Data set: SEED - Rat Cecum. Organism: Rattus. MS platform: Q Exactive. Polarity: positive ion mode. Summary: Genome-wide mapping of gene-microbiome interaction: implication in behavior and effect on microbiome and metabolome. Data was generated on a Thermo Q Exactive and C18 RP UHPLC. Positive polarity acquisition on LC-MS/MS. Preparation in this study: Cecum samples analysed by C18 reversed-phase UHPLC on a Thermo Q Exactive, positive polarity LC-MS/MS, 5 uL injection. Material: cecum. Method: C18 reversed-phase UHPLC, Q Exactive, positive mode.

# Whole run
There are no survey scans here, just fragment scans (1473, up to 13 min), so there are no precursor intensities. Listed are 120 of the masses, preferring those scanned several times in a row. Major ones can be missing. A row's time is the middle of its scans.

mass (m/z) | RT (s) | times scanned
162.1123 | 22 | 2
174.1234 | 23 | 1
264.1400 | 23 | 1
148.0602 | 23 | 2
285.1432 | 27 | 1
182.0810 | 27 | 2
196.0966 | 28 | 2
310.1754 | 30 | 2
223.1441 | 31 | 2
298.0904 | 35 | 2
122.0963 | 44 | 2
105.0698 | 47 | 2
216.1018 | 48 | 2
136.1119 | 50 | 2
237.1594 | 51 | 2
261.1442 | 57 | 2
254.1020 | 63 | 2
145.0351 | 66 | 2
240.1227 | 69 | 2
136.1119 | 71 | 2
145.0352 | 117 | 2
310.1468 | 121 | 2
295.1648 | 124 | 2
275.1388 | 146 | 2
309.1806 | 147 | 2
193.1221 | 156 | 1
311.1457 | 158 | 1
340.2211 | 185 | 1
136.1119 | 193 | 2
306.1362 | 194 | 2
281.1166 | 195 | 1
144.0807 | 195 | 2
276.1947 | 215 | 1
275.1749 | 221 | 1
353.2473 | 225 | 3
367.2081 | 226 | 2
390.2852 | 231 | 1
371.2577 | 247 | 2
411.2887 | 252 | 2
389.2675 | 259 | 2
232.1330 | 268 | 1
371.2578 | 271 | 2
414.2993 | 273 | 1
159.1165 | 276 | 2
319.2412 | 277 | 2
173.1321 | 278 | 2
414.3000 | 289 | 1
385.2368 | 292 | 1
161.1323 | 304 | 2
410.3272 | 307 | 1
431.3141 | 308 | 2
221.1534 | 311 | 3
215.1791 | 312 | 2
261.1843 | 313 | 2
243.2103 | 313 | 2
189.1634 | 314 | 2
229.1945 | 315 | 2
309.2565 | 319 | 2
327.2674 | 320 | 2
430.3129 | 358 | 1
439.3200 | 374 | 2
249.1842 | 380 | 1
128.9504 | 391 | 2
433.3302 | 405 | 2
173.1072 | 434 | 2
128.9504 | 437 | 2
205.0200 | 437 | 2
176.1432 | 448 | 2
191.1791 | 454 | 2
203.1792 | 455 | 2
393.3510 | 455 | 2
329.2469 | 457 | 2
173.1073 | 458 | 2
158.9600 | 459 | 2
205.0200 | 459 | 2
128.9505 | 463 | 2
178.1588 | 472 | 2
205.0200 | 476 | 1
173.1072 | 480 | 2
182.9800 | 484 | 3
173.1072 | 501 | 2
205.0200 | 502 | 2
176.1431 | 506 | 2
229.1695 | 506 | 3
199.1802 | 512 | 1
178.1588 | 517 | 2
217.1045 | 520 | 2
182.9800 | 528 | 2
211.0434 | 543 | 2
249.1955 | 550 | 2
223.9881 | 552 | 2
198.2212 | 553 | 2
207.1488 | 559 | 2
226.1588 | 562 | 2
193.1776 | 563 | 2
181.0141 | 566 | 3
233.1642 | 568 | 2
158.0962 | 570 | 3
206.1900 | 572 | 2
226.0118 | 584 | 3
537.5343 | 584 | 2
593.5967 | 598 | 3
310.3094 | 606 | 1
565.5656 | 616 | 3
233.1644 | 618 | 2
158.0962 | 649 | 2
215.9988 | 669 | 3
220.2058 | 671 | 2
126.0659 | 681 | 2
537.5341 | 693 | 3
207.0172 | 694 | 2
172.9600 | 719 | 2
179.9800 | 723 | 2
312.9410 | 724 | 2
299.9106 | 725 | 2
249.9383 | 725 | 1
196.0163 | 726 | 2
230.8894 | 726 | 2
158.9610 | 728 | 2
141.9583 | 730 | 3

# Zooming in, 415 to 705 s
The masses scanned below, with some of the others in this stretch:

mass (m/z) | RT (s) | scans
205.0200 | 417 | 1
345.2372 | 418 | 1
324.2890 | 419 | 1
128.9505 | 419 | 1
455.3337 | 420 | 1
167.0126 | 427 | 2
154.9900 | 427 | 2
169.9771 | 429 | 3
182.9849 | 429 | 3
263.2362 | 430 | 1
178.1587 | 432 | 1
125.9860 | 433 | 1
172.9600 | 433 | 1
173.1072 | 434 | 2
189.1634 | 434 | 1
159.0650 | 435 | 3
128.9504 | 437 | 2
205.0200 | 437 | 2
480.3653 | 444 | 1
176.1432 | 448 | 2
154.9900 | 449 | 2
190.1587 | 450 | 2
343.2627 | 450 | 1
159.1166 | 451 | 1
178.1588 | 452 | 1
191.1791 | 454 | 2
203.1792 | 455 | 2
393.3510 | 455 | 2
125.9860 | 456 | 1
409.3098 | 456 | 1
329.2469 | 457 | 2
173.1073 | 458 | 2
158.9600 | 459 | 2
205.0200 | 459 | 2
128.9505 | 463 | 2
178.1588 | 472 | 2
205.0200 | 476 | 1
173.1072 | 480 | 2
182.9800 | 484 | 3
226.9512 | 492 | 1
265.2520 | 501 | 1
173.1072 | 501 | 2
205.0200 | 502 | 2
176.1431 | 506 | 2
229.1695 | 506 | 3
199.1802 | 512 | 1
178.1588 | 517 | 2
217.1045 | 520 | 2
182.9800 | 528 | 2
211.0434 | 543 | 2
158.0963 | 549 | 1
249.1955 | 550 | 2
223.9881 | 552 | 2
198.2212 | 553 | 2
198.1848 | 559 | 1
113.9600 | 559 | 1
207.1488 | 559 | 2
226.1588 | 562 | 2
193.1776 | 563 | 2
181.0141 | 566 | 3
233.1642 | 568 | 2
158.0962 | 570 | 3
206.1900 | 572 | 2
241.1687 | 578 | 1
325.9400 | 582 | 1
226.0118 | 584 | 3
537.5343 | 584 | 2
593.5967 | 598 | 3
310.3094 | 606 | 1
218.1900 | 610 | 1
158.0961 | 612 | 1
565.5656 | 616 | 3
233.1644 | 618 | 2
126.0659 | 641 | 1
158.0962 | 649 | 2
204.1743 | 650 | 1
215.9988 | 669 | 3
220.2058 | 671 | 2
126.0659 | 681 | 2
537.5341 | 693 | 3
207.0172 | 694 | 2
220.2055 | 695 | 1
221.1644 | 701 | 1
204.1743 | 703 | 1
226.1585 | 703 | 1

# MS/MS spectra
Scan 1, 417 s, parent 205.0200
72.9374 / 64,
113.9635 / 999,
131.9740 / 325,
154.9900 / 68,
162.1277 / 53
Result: Likely inorganic or metal-containing ion.

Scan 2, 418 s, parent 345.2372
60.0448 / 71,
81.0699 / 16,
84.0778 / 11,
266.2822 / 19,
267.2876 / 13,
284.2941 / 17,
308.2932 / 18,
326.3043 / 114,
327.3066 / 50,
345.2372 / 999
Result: Fragments with one fitting formula: 81.0699 C6H9+, 60.0448 C2H6NO+. No formula scored well. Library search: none.

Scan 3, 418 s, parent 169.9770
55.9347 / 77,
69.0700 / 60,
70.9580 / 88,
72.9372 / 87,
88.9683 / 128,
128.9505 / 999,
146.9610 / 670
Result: Likely inorganic or metal-containing ion.

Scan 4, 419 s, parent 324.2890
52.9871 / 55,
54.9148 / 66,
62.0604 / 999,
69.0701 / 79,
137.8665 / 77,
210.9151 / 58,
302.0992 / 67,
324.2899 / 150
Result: N-acylethanolamine; NAE 18:2; C20H37NO2; [M+H]+.
Fragment ions: 324.2899 C20H38NO2+ (precursor) | 69.0701 C5H9+ | 62.0604 C2H8NO+

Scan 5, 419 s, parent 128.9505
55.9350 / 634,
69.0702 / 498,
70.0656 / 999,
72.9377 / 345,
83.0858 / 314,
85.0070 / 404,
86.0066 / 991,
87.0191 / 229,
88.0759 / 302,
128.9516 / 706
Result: Reads as iron adduct ion (FeC2H3NO2+). This scan alone may not settle the call.

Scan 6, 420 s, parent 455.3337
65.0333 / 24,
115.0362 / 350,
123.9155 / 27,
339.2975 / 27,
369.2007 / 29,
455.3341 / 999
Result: Ion formula probably C24H48NaO6+.
Fragment ions: 455.3341 C24H48NaO6+ (precursor) | 115.0362 C3H8NaO3+

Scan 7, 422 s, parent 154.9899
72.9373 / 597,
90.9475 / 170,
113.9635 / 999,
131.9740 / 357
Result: Likely inorganic or metal-containing ion.

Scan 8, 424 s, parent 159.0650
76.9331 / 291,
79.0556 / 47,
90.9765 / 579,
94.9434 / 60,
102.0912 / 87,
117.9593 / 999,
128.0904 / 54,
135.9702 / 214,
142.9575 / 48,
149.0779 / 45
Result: Likely inorganic or metal-containing ion.

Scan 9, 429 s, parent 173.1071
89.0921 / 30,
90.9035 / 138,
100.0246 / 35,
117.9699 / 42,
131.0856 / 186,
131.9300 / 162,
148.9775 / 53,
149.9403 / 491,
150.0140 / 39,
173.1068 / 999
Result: Likely inorganic or metal-containing ion. This scan alone may not settle the call.

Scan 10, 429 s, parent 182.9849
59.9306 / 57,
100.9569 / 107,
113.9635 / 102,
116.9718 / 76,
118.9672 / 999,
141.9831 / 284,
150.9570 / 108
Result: Likely inorganic or metal-containing ion.

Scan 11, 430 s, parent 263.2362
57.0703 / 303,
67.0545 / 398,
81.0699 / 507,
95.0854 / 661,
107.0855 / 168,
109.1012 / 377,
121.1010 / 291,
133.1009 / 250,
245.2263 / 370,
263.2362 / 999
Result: Composition C18H31O+; not identified further. Likely class: Fatty Acyls.
Fragment ions: 263.2362 C18H31O+ (precursor) | 245.2263 C18H29+ loss of H2O | 133.1009 C10H13+ | 121.1010 C9H13+ | 109.1012 C8H13+ | 107.0855 C8H11+ | 95.0854 C7H11+ | 81.0699 C6H9+ | 67.0545 C5H7+ | 57.0703 C4H9+

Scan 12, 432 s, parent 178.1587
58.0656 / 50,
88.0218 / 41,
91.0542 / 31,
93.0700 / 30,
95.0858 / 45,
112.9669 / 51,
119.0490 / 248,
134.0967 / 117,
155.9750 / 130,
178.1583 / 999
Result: Ion formula probably C12H20N+.

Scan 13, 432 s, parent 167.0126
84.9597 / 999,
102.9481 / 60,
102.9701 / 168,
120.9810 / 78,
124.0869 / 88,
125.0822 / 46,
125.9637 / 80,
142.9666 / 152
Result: Likely inorganic or metal-containing ion.

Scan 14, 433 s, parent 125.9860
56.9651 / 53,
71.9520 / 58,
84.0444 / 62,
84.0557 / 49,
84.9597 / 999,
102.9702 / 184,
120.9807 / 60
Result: Reads as calcium adduct ion (CaC3H4NO2+).

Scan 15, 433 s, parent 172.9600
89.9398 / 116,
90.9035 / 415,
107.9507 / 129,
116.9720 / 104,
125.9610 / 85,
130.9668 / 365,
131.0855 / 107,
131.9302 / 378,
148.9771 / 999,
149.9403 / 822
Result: Likely inorganic or metal-containing ion.

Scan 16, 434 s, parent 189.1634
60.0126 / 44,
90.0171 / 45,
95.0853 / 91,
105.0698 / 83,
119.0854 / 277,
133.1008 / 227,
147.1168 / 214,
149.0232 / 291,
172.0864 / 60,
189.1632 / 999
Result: Composition C14H21+; not identified further.
Ranked candidates for C14H22O [M+H-H2O]+: 4% C=C(C)C1CCC2(C)CCC(O)C=C2C1 | 3% CC1=CC2(C=CC(C)O2)C(C(C)C)CC1 | 3% 7,7-dimethyl-6-methylidenetricyclo[6.2.1.01,5]undecan-3-ol, C=C1C2CC(O)CC23CCC(C3)C1(C)C | 90% other
Fragment ions: 189.1632 C14H21+ (precursor) | 147.1168 C11H15+ loss of C3H6 | 133.1008 C10H13+ loss of C4H8 | 119.0854 C9H11+ loss of C5H10 | 105.0698 C8H9+ loss of C6H12 | 95.0853 C7H11+ loss of C7H10

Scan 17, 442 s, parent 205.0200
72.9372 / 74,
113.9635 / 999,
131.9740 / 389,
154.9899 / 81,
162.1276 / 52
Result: Likely inorganic or metal-containing ion.

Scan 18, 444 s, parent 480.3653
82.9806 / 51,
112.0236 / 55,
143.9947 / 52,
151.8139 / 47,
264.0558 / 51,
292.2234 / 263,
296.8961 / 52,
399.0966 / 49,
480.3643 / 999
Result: Composition C26H51NNaO5+; not identified further. This scan alone may not settle the call.
Fragment ions: 480.3643 C26H51NNaO5+ (precursor) | 292.2234 C16H31NNaO2+ | 112.0236 CH6NO5+

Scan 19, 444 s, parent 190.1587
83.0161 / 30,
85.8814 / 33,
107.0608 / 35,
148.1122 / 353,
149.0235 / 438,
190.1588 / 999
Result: Ion formula probably C13H20N+.

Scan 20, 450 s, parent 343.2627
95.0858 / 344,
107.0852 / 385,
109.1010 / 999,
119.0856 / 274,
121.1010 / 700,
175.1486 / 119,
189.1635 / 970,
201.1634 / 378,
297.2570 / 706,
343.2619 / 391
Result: Composition C23H35O2+; not identified further. Likely class: Prenol lipids.
Fragment ions: 343.2619 C23H35O2+ (precursor) | 297.2570 C22H33+ loss of CH2O2 | 201.1634 C15H21+ | 189.1635 C14H21+ | 175.1486 C13H19+ | 121.1010 C9H13+ | 119.0856 C9H11+ | 109.1010 C8H13+ | 107.0852 C8H11+ | 95.0858 C7H11+

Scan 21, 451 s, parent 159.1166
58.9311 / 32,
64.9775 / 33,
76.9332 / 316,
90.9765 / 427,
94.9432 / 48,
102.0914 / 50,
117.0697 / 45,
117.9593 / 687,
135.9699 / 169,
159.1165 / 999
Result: Ion formula probably C12H15+. May be an in-source fragment.

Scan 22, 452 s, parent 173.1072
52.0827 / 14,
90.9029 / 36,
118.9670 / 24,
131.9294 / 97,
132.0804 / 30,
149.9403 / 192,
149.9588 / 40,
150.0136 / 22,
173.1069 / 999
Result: Likely inorganic or metal-containing ion.

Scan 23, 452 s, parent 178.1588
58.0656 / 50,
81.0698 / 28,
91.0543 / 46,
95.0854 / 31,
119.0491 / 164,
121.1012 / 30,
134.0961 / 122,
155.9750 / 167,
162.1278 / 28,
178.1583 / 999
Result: Ion formula probably C12H20N+.

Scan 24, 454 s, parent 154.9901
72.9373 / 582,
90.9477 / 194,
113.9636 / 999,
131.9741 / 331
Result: Likely inorganic or metal-containing ion.

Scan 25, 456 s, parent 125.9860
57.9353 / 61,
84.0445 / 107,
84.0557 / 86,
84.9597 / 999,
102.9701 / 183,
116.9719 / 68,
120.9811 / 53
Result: Reads as calcium adduct ion (CaC3H4NO2+).

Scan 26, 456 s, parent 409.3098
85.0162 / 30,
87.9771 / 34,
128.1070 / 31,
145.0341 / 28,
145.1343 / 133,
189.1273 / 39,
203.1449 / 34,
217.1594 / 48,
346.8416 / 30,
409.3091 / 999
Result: Ion formula probably C28H41O2+. This scan alone may not settle the call.

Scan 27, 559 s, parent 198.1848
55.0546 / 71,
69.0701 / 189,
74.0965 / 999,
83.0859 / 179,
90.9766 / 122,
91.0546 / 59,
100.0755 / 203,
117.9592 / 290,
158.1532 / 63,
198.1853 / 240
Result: Composition C12H24NO+; not identified further.
Fragment ions: 198.1853 C12H24NO+ (precursor) | 158.1532 C9H20NO+ loss of C3H4 | 100.0755 C5H10NO+ loss of C7H14 | 91.0546 C7H7+ | 83.0859 C6H11+ | 74.0965 C4H12N+ | 69.0701 C5H9+ | 55.0546 C4H7+

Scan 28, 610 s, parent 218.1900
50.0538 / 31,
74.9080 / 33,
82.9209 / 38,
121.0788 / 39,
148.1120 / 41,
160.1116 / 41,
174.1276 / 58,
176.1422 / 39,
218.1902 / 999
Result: Composition C15H24N+; not identified further.
Ranked candidates for C15H23N [M+H]+: 30% 3,5,5,8,8-pentamethyl-6,7-dihydronaphthalen-2-amine, Cc1cc2c(cc1N)C(C)(C)CCC2(C)C | 16% Myrmicarin 217, CCCc1c(CC)c2n3c1CCC3CCC2 | 3% CCCCC1Cc2c(ccnc2C)C1(C)C (in silico) | 51% other
Fragment ions: 218.1902 C15H24N+ (precursor) | 176.1422 C12H18N+ loss of C3H6 | 174.1276 C12H16N+ loss of C3H8 | 160.1116 C11H14N+ loss of C4H10 | 148.1120 C10H14N+ loss of C5H10

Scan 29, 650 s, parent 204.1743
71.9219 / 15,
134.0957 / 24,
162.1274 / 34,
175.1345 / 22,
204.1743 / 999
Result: Composition C14H22N+; not identified further.
Fragment ions: 204.1743 C14H22N+ (precursor) | 175.1345 C12H17N+• | 162.1274 C11H16N+ loss of C3H6 | 134.0957 C9H12N+ loss of C5H10

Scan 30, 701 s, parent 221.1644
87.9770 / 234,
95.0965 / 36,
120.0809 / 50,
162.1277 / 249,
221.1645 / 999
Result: Composition C13H21N2O+; not identified further.
Fragment ions: 221.1645 C13H21N2O+ (precursor) | 162.1277 C11H16N+ loss of C2H5NO | 120.0809 C8H10N+

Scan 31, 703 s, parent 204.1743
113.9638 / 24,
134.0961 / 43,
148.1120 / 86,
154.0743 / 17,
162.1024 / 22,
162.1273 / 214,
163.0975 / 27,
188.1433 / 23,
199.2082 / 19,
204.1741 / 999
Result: Composition C14H22N+; not identified further.
Fragment ions: 204.1741 C14H22N+ (precursor) | 188.1433 C13H18N+ loss of CH4 | 162.1273 C11H16N+ loss of C3H6 | 148.1120 C10H14N+ loss of C4H8 | 134.0961 C9H12N+ loss of C5H10

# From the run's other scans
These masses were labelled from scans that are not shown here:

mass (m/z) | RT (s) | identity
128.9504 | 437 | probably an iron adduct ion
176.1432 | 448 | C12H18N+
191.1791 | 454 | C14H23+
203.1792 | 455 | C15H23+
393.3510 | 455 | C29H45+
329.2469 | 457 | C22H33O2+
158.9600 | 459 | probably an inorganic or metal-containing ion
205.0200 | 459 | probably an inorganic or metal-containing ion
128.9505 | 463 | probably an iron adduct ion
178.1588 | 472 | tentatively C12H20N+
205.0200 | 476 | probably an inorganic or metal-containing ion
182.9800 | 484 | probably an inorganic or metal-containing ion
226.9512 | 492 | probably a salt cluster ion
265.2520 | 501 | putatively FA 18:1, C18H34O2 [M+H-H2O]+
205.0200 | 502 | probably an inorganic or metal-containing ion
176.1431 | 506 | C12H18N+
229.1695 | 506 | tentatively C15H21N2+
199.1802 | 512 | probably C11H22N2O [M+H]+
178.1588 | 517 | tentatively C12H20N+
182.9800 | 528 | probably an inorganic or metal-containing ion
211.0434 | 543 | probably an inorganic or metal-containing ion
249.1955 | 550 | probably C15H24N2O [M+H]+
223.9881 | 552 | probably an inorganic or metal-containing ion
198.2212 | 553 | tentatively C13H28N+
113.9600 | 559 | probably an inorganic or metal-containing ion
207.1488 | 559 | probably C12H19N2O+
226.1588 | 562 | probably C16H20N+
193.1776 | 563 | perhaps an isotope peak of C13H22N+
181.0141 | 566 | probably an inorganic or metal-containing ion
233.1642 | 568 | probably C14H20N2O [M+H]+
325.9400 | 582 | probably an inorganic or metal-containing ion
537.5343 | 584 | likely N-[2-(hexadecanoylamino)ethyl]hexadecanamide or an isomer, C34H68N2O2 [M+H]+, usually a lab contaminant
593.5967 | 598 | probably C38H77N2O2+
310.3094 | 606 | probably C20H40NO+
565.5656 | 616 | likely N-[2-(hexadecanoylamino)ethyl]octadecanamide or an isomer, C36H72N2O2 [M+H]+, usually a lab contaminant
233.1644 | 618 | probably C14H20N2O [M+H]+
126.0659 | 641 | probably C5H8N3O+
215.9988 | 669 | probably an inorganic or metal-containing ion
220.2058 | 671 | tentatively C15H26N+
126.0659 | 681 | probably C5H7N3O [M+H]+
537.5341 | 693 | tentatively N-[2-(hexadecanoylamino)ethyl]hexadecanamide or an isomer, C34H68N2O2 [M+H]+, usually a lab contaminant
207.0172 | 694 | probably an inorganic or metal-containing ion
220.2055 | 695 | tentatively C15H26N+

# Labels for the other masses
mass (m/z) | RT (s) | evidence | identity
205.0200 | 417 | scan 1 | probably an inorganic or metal-containing ion
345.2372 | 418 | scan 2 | unassigned
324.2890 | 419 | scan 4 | NAE 18:2, C20H37NO2 [M+H]+
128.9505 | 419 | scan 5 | probably an iron adduct ion
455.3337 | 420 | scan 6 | tentatively C24H48NaO6+
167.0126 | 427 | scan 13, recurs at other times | probably an inorganic or metal-containing ion (perhaps background, or a peak's tail)
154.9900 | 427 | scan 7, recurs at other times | probably an inorganic or metal-containing ion (perhaps background, or a peak's tail)
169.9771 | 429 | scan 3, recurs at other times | probably an inorganic or metal-containing ion (perhaps background, or a peak's tail)
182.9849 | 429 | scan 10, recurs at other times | probably an inorganic or metal-containing ion (perhaps background, or a peak's tail)
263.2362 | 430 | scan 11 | C18H31O+
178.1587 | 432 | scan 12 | tentatively C12H20N+
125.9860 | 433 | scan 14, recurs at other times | probably a calcium adduct ion (perhaps background, or a peak's tail)
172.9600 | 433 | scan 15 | probably an inorganic or metal-containing ion
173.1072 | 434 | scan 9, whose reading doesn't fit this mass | unassigned
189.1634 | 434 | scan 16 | C14H21+
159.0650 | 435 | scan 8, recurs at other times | probably an inorganic or metal-containing ion (perhaps background, or a peak's tail)
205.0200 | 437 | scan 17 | probably an inorganic or metal-containing ion
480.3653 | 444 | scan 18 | probably C26H51NNaO5+
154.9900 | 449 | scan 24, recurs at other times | probably an inorganic or metal-containing ion (perhaps background, or a peak's tail)
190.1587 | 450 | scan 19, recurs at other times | tentatively C13H20N+ (perhaps background, or a peak's tail)
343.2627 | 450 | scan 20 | C23H35O2+
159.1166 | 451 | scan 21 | tentatively C12H15+
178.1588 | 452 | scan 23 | tentatively C12H20N+
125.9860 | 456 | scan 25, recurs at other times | probably a calcium adduct ion (perhaps background, or a peak's tail)
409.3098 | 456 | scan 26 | tentatively C28H41O2+
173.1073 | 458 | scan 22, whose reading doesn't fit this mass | unassigned
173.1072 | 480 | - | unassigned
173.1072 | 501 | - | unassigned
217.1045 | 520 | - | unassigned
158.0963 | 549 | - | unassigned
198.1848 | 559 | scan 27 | C12H24NO+
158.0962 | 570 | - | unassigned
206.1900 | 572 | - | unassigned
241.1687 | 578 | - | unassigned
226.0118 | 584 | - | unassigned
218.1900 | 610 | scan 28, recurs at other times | C15H24N+ (perhaps background, or a peak's tail)
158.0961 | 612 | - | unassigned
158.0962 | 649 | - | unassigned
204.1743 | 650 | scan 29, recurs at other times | C14H22N+ (perhaps background, or a peak's tail)
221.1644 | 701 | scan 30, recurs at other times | C13H21N2O+ (perhaps background, or a peak's tail)
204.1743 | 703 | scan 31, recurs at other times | C14H22N+ (perhaps background, or a peak's tail)
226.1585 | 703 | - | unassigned